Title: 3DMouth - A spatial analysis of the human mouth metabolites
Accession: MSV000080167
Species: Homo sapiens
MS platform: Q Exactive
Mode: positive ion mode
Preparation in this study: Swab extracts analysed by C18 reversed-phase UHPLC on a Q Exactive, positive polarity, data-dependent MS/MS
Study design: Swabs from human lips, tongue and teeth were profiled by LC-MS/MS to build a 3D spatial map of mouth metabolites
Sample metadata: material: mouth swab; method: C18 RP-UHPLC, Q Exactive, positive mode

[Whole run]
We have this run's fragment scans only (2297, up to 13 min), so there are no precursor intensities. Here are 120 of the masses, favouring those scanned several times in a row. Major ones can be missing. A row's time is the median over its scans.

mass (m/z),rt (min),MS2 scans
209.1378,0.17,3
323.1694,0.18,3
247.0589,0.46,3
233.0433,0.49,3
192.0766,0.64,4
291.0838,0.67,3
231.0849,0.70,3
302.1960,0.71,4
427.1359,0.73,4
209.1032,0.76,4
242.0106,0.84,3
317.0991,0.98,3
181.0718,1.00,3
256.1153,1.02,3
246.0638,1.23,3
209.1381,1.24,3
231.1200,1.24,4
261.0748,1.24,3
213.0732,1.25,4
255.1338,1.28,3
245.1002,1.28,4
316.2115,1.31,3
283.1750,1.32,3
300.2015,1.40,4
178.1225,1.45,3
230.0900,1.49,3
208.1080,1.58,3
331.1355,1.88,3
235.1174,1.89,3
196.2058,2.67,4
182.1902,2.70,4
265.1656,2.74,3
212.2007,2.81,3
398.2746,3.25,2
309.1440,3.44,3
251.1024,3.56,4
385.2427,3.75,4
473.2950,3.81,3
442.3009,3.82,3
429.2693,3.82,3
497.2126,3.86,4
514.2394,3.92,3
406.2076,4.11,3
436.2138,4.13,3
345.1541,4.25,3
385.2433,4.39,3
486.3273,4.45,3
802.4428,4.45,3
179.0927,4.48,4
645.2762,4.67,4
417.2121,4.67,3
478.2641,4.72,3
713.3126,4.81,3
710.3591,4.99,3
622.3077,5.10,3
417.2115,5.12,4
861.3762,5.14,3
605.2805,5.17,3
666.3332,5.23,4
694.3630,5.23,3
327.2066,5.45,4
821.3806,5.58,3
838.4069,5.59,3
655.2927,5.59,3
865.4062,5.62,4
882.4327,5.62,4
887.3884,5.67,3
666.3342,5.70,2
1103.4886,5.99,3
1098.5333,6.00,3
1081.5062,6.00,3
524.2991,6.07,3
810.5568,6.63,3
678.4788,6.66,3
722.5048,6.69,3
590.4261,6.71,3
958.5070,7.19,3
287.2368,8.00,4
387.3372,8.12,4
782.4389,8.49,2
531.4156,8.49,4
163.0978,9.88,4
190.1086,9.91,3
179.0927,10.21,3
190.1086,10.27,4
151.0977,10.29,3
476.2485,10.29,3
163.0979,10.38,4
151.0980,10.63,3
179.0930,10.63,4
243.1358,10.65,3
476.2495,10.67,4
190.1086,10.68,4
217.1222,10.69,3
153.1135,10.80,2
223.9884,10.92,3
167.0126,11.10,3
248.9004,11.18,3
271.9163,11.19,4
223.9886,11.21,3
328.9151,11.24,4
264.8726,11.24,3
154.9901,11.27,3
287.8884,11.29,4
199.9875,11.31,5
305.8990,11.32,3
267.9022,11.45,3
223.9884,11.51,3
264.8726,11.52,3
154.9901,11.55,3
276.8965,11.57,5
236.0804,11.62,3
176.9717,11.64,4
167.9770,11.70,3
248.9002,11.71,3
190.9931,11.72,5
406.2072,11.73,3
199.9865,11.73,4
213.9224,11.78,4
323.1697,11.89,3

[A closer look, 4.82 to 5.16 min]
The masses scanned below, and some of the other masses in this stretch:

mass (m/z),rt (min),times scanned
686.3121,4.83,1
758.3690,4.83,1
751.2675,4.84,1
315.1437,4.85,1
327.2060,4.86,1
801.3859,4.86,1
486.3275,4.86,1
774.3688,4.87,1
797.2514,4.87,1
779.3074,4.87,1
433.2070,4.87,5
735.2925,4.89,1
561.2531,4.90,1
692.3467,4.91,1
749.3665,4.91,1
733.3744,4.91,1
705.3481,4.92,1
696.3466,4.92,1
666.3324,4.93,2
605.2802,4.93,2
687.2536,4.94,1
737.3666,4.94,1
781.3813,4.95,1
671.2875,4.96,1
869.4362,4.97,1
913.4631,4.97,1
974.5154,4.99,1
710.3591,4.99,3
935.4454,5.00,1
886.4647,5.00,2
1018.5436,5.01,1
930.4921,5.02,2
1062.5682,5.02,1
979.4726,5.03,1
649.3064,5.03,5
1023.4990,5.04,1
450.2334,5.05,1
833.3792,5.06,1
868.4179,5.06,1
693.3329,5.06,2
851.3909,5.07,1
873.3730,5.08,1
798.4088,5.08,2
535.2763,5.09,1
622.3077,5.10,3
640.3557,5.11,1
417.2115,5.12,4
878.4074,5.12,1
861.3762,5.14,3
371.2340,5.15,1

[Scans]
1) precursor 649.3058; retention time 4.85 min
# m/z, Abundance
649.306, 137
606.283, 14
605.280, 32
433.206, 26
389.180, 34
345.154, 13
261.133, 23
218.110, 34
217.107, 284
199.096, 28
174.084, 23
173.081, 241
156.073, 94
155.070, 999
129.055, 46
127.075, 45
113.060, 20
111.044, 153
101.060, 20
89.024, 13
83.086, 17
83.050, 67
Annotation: Ion formula probably C30H49O15+.
Annotated peaks: 83.050 C5H7O+; 111.044 C6H7O2+; 127.075 C7H11O2+; 129.055 C6H9O3+; 217.107 C10H17O5+; 649.306 C30H49O15+ precursor
Chance of each structure for C30H48O15 [M+H]+: O=C1CCCCC(=O)OCCOCCOC(=O)CCCCC(=O)OCCOCCOC(=O)CCCCC(=O)OCCOCCO1 (in silico), p=0.22; something else, p=0.78

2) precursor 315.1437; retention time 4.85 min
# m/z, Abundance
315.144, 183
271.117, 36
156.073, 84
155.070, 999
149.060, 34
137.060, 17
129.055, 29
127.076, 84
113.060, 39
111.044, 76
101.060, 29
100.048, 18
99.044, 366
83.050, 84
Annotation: Candidate ion formulas, none certain: C15H23O7+, score 0.68. If right, neutral C15H22O7, [M+H]+. Assuming C15H23O7+: fragment formulas: 127.076 C7H11O2+, 111.044 C6H7O2+, 99.044 C5H7O2+, 83.050 C5H7O+. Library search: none.

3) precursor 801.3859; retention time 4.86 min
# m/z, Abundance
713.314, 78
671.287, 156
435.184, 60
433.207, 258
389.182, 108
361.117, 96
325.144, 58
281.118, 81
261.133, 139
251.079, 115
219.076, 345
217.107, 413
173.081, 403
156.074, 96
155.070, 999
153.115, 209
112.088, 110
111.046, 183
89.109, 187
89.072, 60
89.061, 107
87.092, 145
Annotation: Fragments with one fitting formula: 111.046 C6H7O2+, 89.109 C4H13N2+, 89.072 C3H9N2O+, 89.061 C4H9O2+, 87.092 C4H11N2+. No confident formula. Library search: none.

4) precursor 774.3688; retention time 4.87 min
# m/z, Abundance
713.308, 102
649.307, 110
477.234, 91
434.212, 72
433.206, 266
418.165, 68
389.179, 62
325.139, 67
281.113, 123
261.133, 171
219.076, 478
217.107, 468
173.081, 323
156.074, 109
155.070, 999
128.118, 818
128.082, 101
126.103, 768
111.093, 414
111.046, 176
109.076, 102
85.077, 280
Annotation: Fragments with one fitting formula: 111.093 C6H11N2+, 111.046 C6H7O2+, 85.077 C4H9N2+. No confident formula. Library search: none.

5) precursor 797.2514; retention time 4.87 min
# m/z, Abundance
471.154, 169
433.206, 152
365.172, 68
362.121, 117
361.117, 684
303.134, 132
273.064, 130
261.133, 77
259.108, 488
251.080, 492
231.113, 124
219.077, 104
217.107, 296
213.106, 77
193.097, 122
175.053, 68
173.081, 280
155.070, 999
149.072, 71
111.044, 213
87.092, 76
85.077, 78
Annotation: Fragments with one fitting formula: 87.092 C4H11N2+, 85.077 C4H9N2+. No confident formula. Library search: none.

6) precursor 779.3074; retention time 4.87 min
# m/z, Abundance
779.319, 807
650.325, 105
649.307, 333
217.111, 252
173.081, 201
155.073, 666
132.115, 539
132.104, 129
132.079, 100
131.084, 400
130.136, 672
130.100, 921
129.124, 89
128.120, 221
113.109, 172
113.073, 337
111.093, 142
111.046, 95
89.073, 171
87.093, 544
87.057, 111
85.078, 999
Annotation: Fragments with one fitting formula: 132.115 C5H14N3O+, 132.104 C6H14NO2+, 130.136 C6H16N3+, 113.109 C6H13N2+, 113.073 C5H9N2O+, 111.093 C6H11N2+, 111.046 C6H7O2+, 89.073 C3H9N2O+, 87.093 C4H11N2+, 87.057 C3H7N2O+, 85.078 C4H9N2+. No confident formula. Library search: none.

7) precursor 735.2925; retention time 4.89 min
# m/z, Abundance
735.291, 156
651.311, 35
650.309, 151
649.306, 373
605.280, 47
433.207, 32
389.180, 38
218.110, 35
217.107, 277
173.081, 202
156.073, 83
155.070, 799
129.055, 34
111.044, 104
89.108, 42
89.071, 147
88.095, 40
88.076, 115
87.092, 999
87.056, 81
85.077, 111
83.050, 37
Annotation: Fragments with one fitting formula: 89.071 C3H9N2O+, 88.076 C4H10NO+, 87.092 C4H11N2+, 87.056 C3H7N2O+, 85.077 C4H9N2+. No confident formula. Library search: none.

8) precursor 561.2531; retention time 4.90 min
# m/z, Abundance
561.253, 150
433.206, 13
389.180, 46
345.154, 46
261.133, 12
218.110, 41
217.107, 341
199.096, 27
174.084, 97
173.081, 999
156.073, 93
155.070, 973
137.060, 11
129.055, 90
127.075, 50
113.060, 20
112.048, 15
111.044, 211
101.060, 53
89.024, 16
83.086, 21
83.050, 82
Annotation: Ion formula probably C26H41O13+. Another ion of the same compound would help confirm this.
Annotated peaks: 83.050 C5H7O+; 101.060 C5H9O2+; 111.044 C6H7O2+; 127.075 C7H11O2+; 129.055 C6H9O3+; 217.107 C10H17O5+; 345.154 C16H25O8+; 389.180 C18H29O9+; 561.253 C26H41O13+ precursor

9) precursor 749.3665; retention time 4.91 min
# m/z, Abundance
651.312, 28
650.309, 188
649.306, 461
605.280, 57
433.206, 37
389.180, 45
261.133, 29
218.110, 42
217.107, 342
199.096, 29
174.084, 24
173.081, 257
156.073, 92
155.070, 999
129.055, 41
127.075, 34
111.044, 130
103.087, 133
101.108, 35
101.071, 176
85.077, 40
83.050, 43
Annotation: Fragments with one fitting formula: 103.087 C4H11N2O+, 101.071 C4H9N2O+. No confident formula. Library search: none.

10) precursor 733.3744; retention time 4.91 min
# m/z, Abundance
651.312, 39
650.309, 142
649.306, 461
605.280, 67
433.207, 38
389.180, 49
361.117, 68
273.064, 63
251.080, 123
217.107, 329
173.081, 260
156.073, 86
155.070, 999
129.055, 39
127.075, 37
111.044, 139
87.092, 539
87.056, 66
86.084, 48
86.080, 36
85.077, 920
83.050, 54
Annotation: Fragments with one fitting formula: 87.092 C4H11N2+, 87.056 C3H7N2O+, 85.077 C4H9N2+. No confident formula. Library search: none.

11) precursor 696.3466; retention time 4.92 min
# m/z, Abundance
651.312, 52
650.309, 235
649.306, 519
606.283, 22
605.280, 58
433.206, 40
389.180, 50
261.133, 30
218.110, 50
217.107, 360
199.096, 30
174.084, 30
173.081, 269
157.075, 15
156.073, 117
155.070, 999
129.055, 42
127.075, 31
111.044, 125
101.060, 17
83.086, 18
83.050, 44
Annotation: Ion formula probably C32H55O16+. What was isolated is the M+1 isotope of that ion.

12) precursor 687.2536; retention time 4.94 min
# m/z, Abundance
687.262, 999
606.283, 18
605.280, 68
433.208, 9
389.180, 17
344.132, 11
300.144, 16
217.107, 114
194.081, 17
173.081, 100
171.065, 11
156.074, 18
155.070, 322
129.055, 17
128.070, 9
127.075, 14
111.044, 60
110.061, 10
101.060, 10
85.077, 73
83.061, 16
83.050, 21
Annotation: Fragments with one fitting formula: 85.077 C4H9N2+, 83.061 C4H7N2+. No confident formula. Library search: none.

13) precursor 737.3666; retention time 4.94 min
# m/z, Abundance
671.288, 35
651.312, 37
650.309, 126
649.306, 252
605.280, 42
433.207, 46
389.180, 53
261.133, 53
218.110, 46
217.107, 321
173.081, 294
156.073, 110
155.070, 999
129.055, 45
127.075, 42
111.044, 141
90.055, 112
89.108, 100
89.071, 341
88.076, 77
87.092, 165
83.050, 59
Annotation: Fragments with one fitting formula: 90.055 C3H8NO2+, 89.108 C4H13N2+, 89.071 C3H9N2O+, 88.076 C4H10NO+, 87.092 C4H11N2+. No confident formula. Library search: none.

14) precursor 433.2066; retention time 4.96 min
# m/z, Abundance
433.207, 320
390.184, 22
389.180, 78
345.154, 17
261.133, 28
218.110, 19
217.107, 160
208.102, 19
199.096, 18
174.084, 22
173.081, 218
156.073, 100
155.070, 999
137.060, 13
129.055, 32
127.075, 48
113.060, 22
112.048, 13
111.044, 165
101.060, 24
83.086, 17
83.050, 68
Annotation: Tentatively 1,4,7,14,17,20-hexaoxacyclohexacosane-8,13,21,26-tetrone, O=C1CCCCC(=O)OCCOCCOC(=O)CCCCC(=O)OCCOCCO1 (C20H32O10, [M+H]+). Likely class: Carboxylic acids and derivatives.
Annotated peaks: 83.050 C5H7O+; 111.044 C6H7O2+; 127.075 C7H11O2+; 217.107 C10H17O5+; 389.180 C18H29O9+ (loss of C2H4O); 433.207 C20H33O10+ precursor
Chance of each structure for C20H32O10 [M+H]+: 1,4,7,14,17,20-hexaoxacyclohexacosane-8,13,21,26-tetrone, O=C1CCCCC(=O)OCCOCCOC(=O)CCCCC(=O)OCCOCCO1, p=0.67; something else, p=0.33

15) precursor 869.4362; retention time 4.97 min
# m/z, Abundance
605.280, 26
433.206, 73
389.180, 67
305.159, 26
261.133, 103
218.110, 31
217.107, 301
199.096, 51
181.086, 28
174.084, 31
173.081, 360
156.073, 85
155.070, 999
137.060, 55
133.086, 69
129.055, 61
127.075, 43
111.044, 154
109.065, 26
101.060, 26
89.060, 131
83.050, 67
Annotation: Ion formula probably C40H69O20+. Another ion of the same compound would help confirm this.
Annotated peaks: 83.050 C5H7O+; 89.060 C4H9O2+; 111.044 C6H7O2+; 127.075 C7H11O2+; 129.055 C6H9O3+; 137.060 C8H9O2+; 199.096 C10H15O4+; 217.107 C10H17O5+; 261.133 C12H21O6+; 389.180 C18H29O9+

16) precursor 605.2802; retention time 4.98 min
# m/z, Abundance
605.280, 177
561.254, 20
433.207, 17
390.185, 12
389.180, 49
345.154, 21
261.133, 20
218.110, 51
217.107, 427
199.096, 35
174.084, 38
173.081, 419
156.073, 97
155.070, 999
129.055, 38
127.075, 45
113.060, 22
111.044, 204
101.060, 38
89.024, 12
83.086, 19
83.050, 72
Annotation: Ion C28H45O14+, likely [M+H]+ of C28H44O14; structure open.
Annotated peaks: 83.050 C5H7O+; 111.044 C6H7O2+; 127.075 C7H11O2+; 217.107 C10H17O5+; 389.180 C18H29O9+; 605.280 C28H45O14+ precursor

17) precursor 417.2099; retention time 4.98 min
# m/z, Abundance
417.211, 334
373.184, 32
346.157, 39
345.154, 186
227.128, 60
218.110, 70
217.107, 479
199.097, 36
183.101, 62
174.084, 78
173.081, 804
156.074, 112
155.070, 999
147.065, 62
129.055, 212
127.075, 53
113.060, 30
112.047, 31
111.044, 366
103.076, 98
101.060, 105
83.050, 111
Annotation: Ion C20H33O9+, likely [M+H]+ of C20H32O9; structure open.
Annotated peaks: 83.050 C5H7O+; 101.060 C5H9O2+; 103.076 C5H11O2+; 111.044 C6H7O2+; 127.075 C7H11O2+; 129.055 C6H9O3+; 147.065 C6H11O4+; 183.101 C10H15O3+; 217.107 C10H17O5+; 227.128 C12H19O4+; 345.154 C16H25O8+ (loss of C4H8O); 417.211 C20H33O9+ precursor
Chance of each structure for C20H32O9 [M+H]+: O=C1CCCCC(=O)OCCOCCOC(=O)CCCCC(=O)OCCCCO1 (in silico), p=0.12; CC1CCOC(=O)CCCCC(=O)OCCOCCOC(=O)CCCCC(=O)O1 (in silico), p=0.03; something else, p=0.85

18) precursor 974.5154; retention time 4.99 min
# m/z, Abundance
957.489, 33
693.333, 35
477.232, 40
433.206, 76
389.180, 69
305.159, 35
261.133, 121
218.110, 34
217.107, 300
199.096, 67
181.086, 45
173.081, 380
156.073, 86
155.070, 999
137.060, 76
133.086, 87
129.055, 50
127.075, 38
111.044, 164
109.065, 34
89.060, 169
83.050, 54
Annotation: Ion formula probably C44H80NO22+.
Annotated peaks: 83.050 C5H7O+; 89.060 C4H9O2+; 111.044 C6H7O2+; 129.055 C6H9O3+; 137.060 C8H9O2+; 181.086 C10H13O3+; 199.096 C10H15O4+; 217.107 C10H17O5+; 261.133 C12H21O6+; 389.180 C18H29O9+

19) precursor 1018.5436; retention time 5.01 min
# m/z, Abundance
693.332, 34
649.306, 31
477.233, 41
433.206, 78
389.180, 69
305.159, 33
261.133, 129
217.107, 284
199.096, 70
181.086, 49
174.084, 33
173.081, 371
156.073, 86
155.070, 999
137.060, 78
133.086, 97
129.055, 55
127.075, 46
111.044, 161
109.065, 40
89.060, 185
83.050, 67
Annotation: Ion formula probably C46H84NO23+.
Annotated peaks: 83.050 C5H7O+; 89.060 C4H9O2+; 111.044 C6H7O2+; 127.075 C7H11O2+; 129.055 C6H9O3+; 137.060 C8H9O2+; 181.086 C10H13O3+; 199.096 C10H15O4+; 217.107 C10H17O5+; 261.133 C12H21O6+; 389.180 C18H29O9+

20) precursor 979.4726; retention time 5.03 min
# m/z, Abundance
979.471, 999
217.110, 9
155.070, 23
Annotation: Ion formula probably C44H76NaO22+. Another ion of the same compound would help confirm this.

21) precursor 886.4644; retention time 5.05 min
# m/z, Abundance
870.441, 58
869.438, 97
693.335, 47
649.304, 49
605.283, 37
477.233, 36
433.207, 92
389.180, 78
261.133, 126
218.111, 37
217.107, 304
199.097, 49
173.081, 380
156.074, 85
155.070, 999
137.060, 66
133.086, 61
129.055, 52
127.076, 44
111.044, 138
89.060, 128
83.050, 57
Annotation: Ion formula probably C40H72NO20+.
Annotated peaks: 83.050 C5H7O+; 89.060 C4H9O2+; 111.044 C6H7O2+; 127.076 C7H11O2+; 129.055 C6H9O3+; 137.060 C8H9O2+; 199.097 C10H15O4+; 217.107 C10H17O5+; 261.133 C12H21O6+; 389.180 C18H29O9+; 649.304 C30H49O15+; 693.335 C32H53O16+; 869.438 C40H69O20+ (loss of NH3); 870.441 C39H68NO20+ (loss of CH4)

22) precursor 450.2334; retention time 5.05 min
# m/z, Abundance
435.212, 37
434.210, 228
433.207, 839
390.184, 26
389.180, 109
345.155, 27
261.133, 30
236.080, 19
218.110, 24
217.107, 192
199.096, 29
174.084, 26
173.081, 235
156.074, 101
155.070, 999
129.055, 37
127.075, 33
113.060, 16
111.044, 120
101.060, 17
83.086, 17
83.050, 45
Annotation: [M+NH4]+ of C20H32O10, probably 1,4,7,14,17,20-hexaoxacyclohexacosane-8,13,21,26-tetrone, O=C1CCCCC(=O)OCCOCCOC(=O)CCCCC(=O)OCCOCCO1.
Annotated peaks: 83.050 C5H7O+; 111.044 C6H7O2+; 217.107 C10H17O5+; 389.180 C18H29O9+ (loss of C2H7NO); 433.207 C20H33O10+ (loss of NH3)
Chance of each structure for C20H32O10 [M+NH4]+: 1,4,7,14,17,20-hexaoxacyclohexacosane-8,13,21,26-tetrone, O=C1CCCCC(=O)OCCOCCOC(=O)CCCCC(=O)OCCOCCO1, p=0.74; something else, p=0.26

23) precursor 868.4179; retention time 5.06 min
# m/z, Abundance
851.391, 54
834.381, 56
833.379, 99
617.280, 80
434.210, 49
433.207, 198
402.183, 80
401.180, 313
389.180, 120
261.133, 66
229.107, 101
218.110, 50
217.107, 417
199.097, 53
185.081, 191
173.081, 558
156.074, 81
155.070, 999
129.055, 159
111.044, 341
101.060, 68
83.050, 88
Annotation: Ion formula probably C39H66NO20+.
Annotated peaks: 83.050 C5H7O+; 101.060 C5H9O2+; 111.044 C6H7O2+; 129.055 C6H9O3+; 185.081 C9H13O4+; 199.097 C10H15O4+; 217.107 C10H17O5+; 229.107 C11H17O5+; 261.133 C12H21O6+; 389.180 C18H29O9+; 401.180 C19H29O9+; 433.207 C20H33O10+; 617.280 C29H45O14+; 833.379 C39H61O19+ (loss of H2O + NH3); 834.381 C38H60NO19+; 851.391 C39H63O20+ (loss of NH3)

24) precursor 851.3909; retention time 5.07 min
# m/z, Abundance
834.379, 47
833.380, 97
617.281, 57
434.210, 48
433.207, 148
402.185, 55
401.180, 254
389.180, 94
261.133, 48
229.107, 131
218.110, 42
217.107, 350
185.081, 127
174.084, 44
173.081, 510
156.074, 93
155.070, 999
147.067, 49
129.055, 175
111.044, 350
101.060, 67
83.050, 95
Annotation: Ion formula probably C39H63O20+.
Annotated peaks: 83.050 C5H7O+; 101.060 C5H9O2+; 111.044 C6H7O2+; 129.055 C6H9O3+; 147.067 C6H11O4+; 185.081 C9H13O4+; 217.107 C10H17O5+; 229.107 C11H17O5+; 261.133 C12H21O6+; 401.180 C19H29O9+; 433.207 C20H33O10+; 617.281 C29H45O14+; 833.380 C39H61O19+ (loss of H2O)

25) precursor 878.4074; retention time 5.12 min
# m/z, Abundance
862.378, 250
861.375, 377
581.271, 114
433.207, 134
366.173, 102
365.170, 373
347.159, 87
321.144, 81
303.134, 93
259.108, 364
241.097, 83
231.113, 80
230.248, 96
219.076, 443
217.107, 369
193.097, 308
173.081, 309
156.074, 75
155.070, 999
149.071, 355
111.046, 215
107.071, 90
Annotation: Ion formula probably C41H60N5O16+.
Annotated peaks: 107.071 C4H11O3+; 111.046 C6H7O2+; 149.071 C8H9N2O+; 193.097 C10H13N2O2+; 219.076 C11H11N2O3+; 230.248 C14H32NO+; 231.113 C13H15N2O2+; 241.097 C14H13N2O2+; 259.108 C14H15N2O3+; 861.375 C41H57N4O16+ (loss of NH3); 862.378 C40H56N5O16+ (loss of CH4)

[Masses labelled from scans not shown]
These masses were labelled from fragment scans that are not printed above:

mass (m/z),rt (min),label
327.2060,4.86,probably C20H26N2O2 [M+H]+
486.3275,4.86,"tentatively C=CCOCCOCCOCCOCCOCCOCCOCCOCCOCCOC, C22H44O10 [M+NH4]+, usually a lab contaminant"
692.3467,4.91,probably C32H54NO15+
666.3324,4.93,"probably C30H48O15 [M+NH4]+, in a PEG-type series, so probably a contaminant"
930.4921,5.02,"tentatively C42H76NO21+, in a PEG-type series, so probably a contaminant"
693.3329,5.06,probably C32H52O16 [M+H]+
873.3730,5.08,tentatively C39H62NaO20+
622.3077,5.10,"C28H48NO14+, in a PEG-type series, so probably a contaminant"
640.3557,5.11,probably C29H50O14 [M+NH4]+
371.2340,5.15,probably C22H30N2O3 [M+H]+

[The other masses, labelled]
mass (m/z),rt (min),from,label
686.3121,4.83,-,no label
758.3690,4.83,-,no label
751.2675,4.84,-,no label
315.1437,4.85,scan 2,no label
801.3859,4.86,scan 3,no label
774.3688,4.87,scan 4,no label
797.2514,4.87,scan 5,no label
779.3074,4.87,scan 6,no label
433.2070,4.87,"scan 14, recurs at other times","tentatively 1,4,7,14,17,20-hexaoxacyclohexacosane-8,13,21,26-tetrone, C20H32O10 [M+H]+, usually a lab contaminant (perhaps background, or a peak's tail)"
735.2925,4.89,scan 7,no label
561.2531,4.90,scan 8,tentatively C26H41O13+
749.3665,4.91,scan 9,no label
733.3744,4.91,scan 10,no label
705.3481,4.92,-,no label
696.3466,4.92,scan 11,perhaps an isotope peak of C32H55O16+
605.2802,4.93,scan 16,probably C28H44O14 [M+H]+
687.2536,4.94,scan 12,no label
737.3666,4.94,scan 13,no label
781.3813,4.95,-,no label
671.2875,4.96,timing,"probably [M+Na]+ of the molecule that gives 666.3324 (C30H48O15), in a PEG-type series, so probably a contaminant"
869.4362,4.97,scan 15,tentatively C40H69O20+
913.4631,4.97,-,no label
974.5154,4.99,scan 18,"tentatively C44H80NO22+, in a PEG-type series, so probably a contaminant"
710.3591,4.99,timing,probably [M+NH4]+ of the molecule that gives 693.3329 (C32H52O16)
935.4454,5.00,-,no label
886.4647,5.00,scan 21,"tentatively C40H72NO20+, in a PEG-type series, so probably a contaminant"
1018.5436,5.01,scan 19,"tentatively C46H84NO23+, in a PEG-type series, so probably a contaminant"
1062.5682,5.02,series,"likely a PEG-type polymer or detergent, one of a series 44.026 Da apart in neutral mass"
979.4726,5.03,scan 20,tentatively C44H76NaO22+
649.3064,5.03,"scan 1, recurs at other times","tentatively C30H49O15+ (perhaps background, or a peak's tail)"
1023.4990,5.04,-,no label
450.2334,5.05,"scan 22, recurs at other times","likely 1,4,7,14,17,20-hexaoxacyclohexacosane-8,13,21,26-tetrone, C20H32O10 [M+NH4]+, usually a lab contaminant (perhaps background, or a peak's tail)"
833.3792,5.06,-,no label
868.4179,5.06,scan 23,tentatively C39H66NO20+
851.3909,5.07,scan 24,tentatively C39H63O20+
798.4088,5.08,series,"likely a PEG-type polymer or detergent, one of a series 44.026 Da apart in neutral mass"
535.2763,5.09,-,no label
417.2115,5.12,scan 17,probably C20H32O9 [M+H]+
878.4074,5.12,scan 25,tentatively C41H60N5O16+
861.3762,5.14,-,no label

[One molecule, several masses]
- At 4.93 min, 2 masses probably come from one molecule, C30H48O15, in a PEG-type series, so probably a contaminant: 666.3324 [M+NH4]+ and 671.2875 [M+Na]+.
- At 5.06 min, 2 masses probably come from one molecule, C32H52O16: 693.3329 [M+H]+ and 710.3591 [M+NH4]+.